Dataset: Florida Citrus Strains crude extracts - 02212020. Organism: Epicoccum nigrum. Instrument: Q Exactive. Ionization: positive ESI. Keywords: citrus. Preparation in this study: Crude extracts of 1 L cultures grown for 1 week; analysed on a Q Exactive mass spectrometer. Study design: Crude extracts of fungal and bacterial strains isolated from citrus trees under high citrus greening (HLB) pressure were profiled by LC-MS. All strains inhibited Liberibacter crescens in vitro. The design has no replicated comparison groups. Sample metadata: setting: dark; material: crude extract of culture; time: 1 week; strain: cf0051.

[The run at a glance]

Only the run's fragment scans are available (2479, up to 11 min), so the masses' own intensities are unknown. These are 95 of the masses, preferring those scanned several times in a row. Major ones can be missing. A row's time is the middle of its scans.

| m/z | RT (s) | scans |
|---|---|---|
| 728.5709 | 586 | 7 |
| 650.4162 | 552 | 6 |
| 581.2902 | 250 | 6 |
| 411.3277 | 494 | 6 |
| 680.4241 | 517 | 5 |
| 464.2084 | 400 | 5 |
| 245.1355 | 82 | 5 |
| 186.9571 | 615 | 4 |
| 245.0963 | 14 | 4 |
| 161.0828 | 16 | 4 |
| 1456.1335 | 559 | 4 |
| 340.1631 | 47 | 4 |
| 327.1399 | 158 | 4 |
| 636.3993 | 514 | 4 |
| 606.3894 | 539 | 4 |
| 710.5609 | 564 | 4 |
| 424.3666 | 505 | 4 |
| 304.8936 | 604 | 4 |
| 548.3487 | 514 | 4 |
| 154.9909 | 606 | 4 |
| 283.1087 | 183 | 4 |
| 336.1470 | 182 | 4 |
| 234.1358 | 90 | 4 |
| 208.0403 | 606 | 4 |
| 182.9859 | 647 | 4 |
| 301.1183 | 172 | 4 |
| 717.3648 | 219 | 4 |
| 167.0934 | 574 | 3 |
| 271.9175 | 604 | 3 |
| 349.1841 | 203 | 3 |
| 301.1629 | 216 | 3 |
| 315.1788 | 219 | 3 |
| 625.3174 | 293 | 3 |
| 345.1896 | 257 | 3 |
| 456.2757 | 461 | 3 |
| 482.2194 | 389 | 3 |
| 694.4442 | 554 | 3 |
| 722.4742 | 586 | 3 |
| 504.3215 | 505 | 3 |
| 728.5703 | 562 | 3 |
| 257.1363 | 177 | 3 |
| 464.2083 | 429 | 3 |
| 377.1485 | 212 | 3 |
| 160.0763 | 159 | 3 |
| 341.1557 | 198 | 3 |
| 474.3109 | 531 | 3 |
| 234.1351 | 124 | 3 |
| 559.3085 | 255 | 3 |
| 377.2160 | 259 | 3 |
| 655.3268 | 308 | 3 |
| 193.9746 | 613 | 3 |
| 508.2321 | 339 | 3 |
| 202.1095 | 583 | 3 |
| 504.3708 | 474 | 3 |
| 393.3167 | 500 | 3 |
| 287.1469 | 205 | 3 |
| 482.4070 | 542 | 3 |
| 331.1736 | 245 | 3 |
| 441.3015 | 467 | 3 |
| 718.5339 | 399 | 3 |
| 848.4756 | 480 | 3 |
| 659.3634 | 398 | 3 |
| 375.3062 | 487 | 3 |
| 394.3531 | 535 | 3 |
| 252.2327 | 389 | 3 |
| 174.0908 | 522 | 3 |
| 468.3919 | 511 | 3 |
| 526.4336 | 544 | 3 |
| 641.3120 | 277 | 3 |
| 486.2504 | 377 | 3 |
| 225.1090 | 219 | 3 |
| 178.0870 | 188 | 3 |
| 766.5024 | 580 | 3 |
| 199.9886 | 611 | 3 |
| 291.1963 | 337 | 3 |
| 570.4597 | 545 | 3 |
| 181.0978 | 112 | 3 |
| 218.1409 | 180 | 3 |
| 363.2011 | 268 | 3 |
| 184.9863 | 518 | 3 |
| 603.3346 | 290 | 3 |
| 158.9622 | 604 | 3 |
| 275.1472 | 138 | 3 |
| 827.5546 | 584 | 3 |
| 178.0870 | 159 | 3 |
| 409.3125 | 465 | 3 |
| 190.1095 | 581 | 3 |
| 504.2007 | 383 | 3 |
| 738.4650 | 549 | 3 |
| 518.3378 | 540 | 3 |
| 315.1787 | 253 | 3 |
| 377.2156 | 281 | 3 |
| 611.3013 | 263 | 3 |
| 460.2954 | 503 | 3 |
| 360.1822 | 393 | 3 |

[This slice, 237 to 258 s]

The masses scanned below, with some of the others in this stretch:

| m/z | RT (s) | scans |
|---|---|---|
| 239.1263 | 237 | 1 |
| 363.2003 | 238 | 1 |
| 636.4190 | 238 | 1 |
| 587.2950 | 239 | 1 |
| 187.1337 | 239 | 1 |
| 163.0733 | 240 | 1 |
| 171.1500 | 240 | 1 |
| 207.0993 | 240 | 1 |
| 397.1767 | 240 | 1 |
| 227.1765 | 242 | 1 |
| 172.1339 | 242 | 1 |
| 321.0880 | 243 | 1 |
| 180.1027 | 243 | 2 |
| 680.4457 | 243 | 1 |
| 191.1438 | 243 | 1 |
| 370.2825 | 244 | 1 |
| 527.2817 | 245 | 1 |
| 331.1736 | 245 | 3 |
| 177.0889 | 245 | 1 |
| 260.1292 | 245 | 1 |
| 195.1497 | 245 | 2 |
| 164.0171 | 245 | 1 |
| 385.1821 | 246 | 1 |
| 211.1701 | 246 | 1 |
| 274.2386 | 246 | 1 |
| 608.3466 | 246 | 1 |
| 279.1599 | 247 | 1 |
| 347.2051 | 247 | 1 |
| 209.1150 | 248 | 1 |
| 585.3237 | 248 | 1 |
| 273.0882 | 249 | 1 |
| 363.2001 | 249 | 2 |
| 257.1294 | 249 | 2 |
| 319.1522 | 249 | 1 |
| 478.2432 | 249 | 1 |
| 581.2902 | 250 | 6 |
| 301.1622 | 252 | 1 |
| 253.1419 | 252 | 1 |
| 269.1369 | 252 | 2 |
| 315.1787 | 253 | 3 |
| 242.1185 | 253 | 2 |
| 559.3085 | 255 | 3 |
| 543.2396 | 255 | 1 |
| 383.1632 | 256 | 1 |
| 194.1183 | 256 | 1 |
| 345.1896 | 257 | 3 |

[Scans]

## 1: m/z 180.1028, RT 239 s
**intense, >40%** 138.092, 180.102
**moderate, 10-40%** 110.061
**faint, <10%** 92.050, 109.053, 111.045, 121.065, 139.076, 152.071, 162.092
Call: Putatively phenacetin (C10H13NO2, [M+H]+): CCOc1ccc(NC(C)=O)cc1 Could also be propham (CC(C)OC(=O)Nc1ccccc1).
Peak assignments:
  110.061 C6H8NO+
  111.045 C6H7O2+
  138.092 C8H12NO+
  139.076 C8H11O2+
  152.071 C8H10NO2+
  162.092 C10H12NO+
  180.102 C10H14NO2+ precursor

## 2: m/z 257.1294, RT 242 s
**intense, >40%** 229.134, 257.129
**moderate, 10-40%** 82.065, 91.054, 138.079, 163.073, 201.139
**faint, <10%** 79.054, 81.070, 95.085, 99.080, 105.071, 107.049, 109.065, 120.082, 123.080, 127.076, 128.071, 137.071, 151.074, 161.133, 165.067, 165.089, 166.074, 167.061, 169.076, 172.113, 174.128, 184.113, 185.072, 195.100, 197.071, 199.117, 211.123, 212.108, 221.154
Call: The ion is C15H17N2O2+.
Peak assignments:
  81.070 C6H9+
  82.065 C5H8N+
  91.054 C7H7+
  95.085 C7H11+
  138.079 C7H10N2O+•
  172.113 C12H14N+
  185.072 C11H9N2O+
  197.071 C12H9N2O+
  201.139 C13H17N2+
  212.108 C14H14NO+
  229.134 C14H17N2O+
  257.129 C15H17N2O2+ precursor

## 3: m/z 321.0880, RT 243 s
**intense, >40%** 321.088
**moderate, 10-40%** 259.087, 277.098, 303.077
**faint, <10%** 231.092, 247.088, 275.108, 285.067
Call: Likely formula C18H12N2O4 ([M+H]+, ion C18H13N2O4+).
Peak assignments:
  259.087 C17H11N2O+
  277.098 C17H13N2O2+
  303.077 C18H11N2O3+
  321.088 C18H13N2O4+ precursor

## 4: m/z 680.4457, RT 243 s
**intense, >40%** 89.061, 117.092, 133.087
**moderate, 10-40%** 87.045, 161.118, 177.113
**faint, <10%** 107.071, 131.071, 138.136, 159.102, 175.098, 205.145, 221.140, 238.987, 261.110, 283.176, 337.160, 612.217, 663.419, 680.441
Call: Tentatively CCOCCOCCOCCOCCOCCOCCOCCOCCOCCOCCOCCOCCOCCOCCO (C30H62O15, [M+NH4]+).
Peak assignments:
  87.045 C4H7O2+
  89.061 C4H9O2+
  117.092 C6H13O2+
  133.087 C6H13O3+
  161.118 C8H17O3+
  177.113 C8H17O4+
  680.441 C30H66NO15+ precursor
Chance of each structure for C30H62O15 [M+NH4]+:
  65% CCOCCOCCOCCOCCOCCOCCOCCOCCOCCOCCOCCOCCOCCOCCO
  35% none of these

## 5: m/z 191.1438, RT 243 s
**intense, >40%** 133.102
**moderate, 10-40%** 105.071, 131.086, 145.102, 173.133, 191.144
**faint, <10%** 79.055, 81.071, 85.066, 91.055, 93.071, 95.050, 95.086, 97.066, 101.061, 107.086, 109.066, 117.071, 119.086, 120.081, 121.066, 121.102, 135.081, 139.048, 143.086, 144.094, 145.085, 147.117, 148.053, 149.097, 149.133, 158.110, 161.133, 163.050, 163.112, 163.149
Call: The ion is C13H19O+.
Peak assignments:
  81.071 C6H9+
  91.055 C7H7+
  93.071 C7H9+
  95.086 C7H11+
  105.071 C8H9+
  107.086 C8H11+
  119.086 C9H11+
  131.086 C10H11+
  133.102 C10H13+
  145.102 C11H13+
  147.117 C11H15+
  149.133 C11H17+
  173.133 C13H17+
  191.144 C13H19O+ precursor

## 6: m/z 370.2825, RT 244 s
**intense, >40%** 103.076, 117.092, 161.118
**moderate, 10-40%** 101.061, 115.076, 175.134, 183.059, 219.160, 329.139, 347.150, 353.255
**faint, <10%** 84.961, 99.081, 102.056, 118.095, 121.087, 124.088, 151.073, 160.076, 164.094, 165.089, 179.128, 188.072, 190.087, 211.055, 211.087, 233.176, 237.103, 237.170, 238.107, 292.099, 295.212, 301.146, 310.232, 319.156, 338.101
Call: Likely formula C17H36O7 ([M+NH4]+, ion C17H40NO7+).
Peak assignments:
  101.061 C5H9O2+
  103.076 C5H11O2+
  115.076 C6H11O2+
  117.092 C6H13O2+
  161.118 C8H17O3+
  175.134 C9H19O3+
  353.255 C17H37O7+
Chance of each structure for C17H36O7 [M+NH4]+:
  7% CC(O)COC(C)COC(C)COC(C)COC(C)COCCO (in silico)
  3% OCCCOCCCOCCCOCCCOCCOCCCO (in silico)
  90% none of these

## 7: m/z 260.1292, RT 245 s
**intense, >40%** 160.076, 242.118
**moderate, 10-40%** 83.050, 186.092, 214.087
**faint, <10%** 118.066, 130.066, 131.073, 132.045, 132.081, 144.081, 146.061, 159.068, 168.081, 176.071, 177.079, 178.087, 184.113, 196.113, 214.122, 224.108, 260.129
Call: Likely formula C15H17NO3 ([M+H]+, ion C15H18NO3+). Likely class: Indoles and derivatives.
Peak assignments:
  83.050 C5H7O+
  132.081 C9H10N+
  146.061 C9H8NO+
  160.076 C10H10NO+
  178.087 C10H12NO2+
  186.092 C12H12NO+
  196.113 C14H14N+
  214.087 C13H12NO2+
  242.118 C15H16NO2+
  260.129 C15H18NO3+ precursor

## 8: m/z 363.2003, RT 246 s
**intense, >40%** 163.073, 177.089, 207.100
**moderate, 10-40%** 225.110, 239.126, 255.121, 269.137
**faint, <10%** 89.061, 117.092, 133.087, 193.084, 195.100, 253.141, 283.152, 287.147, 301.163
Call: Likely formula C13H26N6O6 ([M+H]+, ion C13H27N6O6+).
Peak assignments:
  89.061 C4H9O2+
  207.100 C7H15N2O5+
  225.110 C7H17N2O6+
  239.126 C8H19N2O6+
  269.137 C10H17N6O3+
  283.152 C11H19N6O3+
Chance of each structure for C13H26N6O6 [M+H]+:
  46% COCN(CO)c1nc(N(CO)COC)nc(N(COC)COC)n1
  23% COCN(COC)c1nc(N(CO)CO)nc(N(COC)COC)n1
  31% none of these

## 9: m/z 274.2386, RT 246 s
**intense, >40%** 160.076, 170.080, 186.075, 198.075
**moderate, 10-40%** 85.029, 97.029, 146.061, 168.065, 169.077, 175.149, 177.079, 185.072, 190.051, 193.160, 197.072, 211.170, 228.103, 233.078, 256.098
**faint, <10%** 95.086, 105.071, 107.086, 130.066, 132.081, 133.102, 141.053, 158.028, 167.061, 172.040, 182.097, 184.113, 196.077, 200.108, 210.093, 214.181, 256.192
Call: The ion is C15H32NO3+. A better scan would help confirm this. Some main peaks are unassigned, so the spectrum may be mixed.

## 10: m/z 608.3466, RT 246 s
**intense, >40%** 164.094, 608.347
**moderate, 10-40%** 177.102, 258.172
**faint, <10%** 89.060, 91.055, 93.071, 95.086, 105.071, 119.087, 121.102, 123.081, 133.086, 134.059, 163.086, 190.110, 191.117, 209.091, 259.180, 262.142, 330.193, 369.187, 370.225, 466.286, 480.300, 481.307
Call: Low-mass fragments fit 164.094 C7H10N5+, 95.086 C7H11+.

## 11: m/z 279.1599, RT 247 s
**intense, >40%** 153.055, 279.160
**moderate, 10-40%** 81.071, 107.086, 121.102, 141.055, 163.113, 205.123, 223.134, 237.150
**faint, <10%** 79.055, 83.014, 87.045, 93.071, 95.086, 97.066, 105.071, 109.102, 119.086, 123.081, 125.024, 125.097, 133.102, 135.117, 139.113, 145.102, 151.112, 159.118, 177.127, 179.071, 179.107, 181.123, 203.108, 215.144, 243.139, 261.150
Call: The ion is C16H23O4+.
Peak assignments:
  79.055 C6H7+
  81.071 C6H9+
  83.014 C4H3O2+
  87.045 C4H7O2+
  93.071 C7H9+
  95.086 C7H11+
  97.066 C6H9O+
  105.071 C8H9+
  107.086 C8H11+
  109.102 C8H13+
  119.086 C9H11+
  121.102 C9H13+
  123.081 C8H11O+
  125.024 C6H5O3+
  125.097 C8H13O+
  133.102 C10H13+
  135.117 C10H15+
  139.113 C9H15O+
  141.055 C7H9O3+
  145.102 C11H13+
  151.112 C10H15O+
  153.055 C8H9O3+
  159.118 C12H15+
  163.113 C11H15O+
  179.071 C10H11O3+
  179.107 C11H15O2+
  181.123 C11H17O2+
  203.108 C13H15O2+
  205.123 C13H17O2+
  215.144 C15H19O+
  223.134 C13H19O3+
  237.150 C14H21O3+
  243.139 C16H19O2+
  261.150 C16H21O3+
  279.160 C16H23O4+ precursor

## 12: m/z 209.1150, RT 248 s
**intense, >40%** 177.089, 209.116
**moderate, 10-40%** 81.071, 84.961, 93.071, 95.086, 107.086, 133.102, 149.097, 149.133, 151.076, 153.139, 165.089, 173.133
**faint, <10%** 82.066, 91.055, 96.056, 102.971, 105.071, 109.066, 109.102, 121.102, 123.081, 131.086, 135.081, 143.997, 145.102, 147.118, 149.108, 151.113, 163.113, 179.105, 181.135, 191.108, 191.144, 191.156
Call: Best ion formula, uncertain: C10H18NaO3+. This spectrum alone may not be enough to confirm it.
Peak assignments:
  81.071 C6H9+
  91.055 C7H7+
  93.071 C7H9+
  95.086 C7H11+
  105.071 C8H9+
  107.086 C8H11+
  109.066 C7H9O+
  109.102 C8H13+
  121.102 C9H13+
  123.081 C8H11O+
  131.086 C10H11+
  133.102 C10H13+
  135.081 C9H11O+
  149.097 C10H13O+
  151.113 C10H15O+
  165.089 C8H14NaO2+
  177.089 C9H14NaO2+
  179.105 C9H16NaO2+
  209.116 C10H18NaO3+ precursor
Chance of each structure for C10H18O3 [M+Na]+:
  6% 10-oxocapric acid, O=CCCCCCCCCC(=O)O
  4% 9-oxo capric acid, CC(=O)CCCCCCCC(=O)O
  90% none of these

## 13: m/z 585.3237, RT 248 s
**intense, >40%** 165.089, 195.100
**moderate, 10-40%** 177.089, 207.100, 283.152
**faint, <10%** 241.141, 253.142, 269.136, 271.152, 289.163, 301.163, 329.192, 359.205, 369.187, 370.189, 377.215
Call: Unassigned.

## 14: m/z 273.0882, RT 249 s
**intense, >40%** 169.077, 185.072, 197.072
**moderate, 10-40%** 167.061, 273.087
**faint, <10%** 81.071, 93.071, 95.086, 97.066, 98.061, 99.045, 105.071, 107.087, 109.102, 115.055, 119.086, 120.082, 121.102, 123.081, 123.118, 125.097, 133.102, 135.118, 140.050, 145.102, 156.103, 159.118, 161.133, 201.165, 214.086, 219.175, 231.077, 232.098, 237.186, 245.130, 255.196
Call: Likely formula C14H12N2O4 ([M+H]+, ion C14H13N2O4+). Likely class: Harmala alkaloids.
Peak assignments:
  140.050 C10H6N+
  167.061 C11H7N2+
  169.077 C11H9N2+
  185.072 C11H9N2O+
  197.072 C12H9N2O+
  273.087 C14H13N2O4+ precursor

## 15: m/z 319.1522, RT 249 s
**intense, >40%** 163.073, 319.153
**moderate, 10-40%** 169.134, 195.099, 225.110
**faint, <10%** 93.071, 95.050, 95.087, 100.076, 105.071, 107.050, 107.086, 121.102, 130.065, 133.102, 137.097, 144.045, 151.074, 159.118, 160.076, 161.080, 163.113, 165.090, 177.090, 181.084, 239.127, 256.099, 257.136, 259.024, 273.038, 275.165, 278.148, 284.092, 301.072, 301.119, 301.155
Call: Low-mass fragments fit 169.134 C9H17N2O+, 130.065 C9H8N+, 121.102 C9H13+, 107.050 C7H7O+, 100.076 C5H10NO+. Candidate ion formulas, none certain: C14H19N6O3+ 0.19.

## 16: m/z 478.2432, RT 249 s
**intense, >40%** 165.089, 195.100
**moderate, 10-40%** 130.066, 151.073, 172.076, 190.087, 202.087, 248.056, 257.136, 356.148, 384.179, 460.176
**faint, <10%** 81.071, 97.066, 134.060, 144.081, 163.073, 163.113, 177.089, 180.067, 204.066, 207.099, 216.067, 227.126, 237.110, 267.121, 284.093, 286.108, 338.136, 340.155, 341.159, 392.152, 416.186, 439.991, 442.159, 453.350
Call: Low-mass fragments fit 144.081 C10H10N+, 130.066 C9H8N+.

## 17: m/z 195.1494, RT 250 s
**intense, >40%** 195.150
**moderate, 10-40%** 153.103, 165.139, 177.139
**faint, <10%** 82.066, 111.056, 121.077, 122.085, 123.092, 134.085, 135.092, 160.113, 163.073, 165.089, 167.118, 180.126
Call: The ion is C11H19N2O+.
Peak assignments:
  123.092 C7H11N2+
  135.092 C8H11N2+
  153.103 C8H13N2O+
  165.139 C10H17N2+
  177.139 C11H17N2+
  180.126 C10H16N2O+•
  195.150 C11H19N2O+ precursor

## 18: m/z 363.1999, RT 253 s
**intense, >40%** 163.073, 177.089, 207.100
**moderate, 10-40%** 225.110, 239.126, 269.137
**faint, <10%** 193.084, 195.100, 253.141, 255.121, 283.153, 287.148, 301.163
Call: Likely formula C13H26N6O6 ([M+H]+, ion C13H27N6O6+).
Peak assignments:
  163.073 C6H7N6+
  177.089 C7H9N6+
  225.110 C7H17N2O6+
  239.126 C8H19N2O6+
  269.137 C10H17N6O3+
  283.153 C11H19N6O3+
Chance of each structure for C13H26N6O6 [M+H]+:
  46% COCN(CO)c1nc(N(CO)COC)nc(N(COC)COC)n1
  23% COCN(COC)c1nc(N(CO)CO)nc(N(COC)COC)n1
  31% none of these

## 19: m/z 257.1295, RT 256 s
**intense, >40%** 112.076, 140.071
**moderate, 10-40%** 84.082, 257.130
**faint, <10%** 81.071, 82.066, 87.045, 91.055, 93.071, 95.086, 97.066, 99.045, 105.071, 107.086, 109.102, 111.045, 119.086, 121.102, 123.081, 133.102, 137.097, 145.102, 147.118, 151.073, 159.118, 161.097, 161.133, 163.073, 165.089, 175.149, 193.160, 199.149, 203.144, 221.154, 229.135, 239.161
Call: The ion is C15H17N2O2+.
Peak assignments:
  84.082 C5H10N+
  112.076 C6H10NO+
  140.071 C7H10NO2+
  257.130 C15H17N2O2+ precursor

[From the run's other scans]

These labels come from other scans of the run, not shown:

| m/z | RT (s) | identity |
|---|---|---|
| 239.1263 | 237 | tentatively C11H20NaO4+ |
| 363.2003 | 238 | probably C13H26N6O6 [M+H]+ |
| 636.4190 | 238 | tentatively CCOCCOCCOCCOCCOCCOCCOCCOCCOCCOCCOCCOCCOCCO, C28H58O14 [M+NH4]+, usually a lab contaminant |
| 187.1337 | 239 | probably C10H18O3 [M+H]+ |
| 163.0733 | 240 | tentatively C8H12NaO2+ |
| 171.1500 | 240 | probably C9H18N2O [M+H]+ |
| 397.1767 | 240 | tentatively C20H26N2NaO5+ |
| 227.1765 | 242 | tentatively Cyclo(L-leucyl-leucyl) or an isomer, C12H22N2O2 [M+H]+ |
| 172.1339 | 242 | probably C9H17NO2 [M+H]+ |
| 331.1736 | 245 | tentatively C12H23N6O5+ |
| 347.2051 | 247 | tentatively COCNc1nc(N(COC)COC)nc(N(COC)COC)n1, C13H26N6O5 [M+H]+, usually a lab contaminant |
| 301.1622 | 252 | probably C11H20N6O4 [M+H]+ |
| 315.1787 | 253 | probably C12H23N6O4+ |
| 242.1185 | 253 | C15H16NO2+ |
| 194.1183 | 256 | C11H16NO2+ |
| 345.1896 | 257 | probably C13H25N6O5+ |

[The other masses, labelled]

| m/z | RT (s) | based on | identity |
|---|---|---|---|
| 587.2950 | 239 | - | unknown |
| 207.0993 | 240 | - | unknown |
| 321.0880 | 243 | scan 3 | probably C18H12N2O4 [M+H]+ |
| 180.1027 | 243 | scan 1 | putatively phenacetin or an isomer, C10H13NO2 [M+H]+ |
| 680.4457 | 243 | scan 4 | tentatively CCOCCOCCOCCOCCOCCOCCOCCOCCOCCOCCOCCOCCOCCOCCO, C30H62O15 [M+NH4]+, usually a lab contaminant |
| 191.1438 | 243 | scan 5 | C13H19O+ |
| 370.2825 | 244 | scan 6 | probably C17H36O7 [M+NH4]+ |
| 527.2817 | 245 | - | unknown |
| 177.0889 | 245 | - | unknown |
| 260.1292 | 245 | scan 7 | probably C15H17NO3 [M+H]+ |
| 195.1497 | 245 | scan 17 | C11H19N2O+ |
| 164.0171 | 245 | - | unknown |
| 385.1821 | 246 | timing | probably [M+Na]+ of the molecule that gives 363.2001 (C13H26N6O6) |
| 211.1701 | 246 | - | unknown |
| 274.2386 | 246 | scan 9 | probably C15H32NO3+ (the spectrum may be mixed) |
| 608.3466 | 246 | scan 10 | unknown |
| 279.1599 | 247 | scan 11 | C16H23O4+ |
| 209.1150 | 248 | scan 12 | tentatively C10H18NaO3+ |
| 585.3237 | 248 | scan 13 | unknown |
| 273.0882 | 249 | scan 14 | probably C14H12N2O4 [M+H]+ |
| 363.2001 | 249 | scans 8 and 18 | probably C13H26N6O6 [M+H]+ |
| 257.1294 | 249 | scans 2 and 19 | C15H17N2O2+ |
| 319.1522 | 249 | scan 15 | unknown |
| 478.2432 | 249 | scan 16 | unknown |
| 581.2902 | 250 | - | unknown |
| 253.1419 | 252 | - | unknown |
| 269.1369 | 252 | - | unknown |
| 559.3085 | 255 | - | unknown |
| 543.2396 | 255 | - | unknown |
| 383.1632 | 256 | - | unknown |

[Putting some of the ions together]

- At 249 s, 2 masses probably come from one molecule, C13H26N6O6: 363.2001 [M+H]+ and 385.1821 [M+Na]+.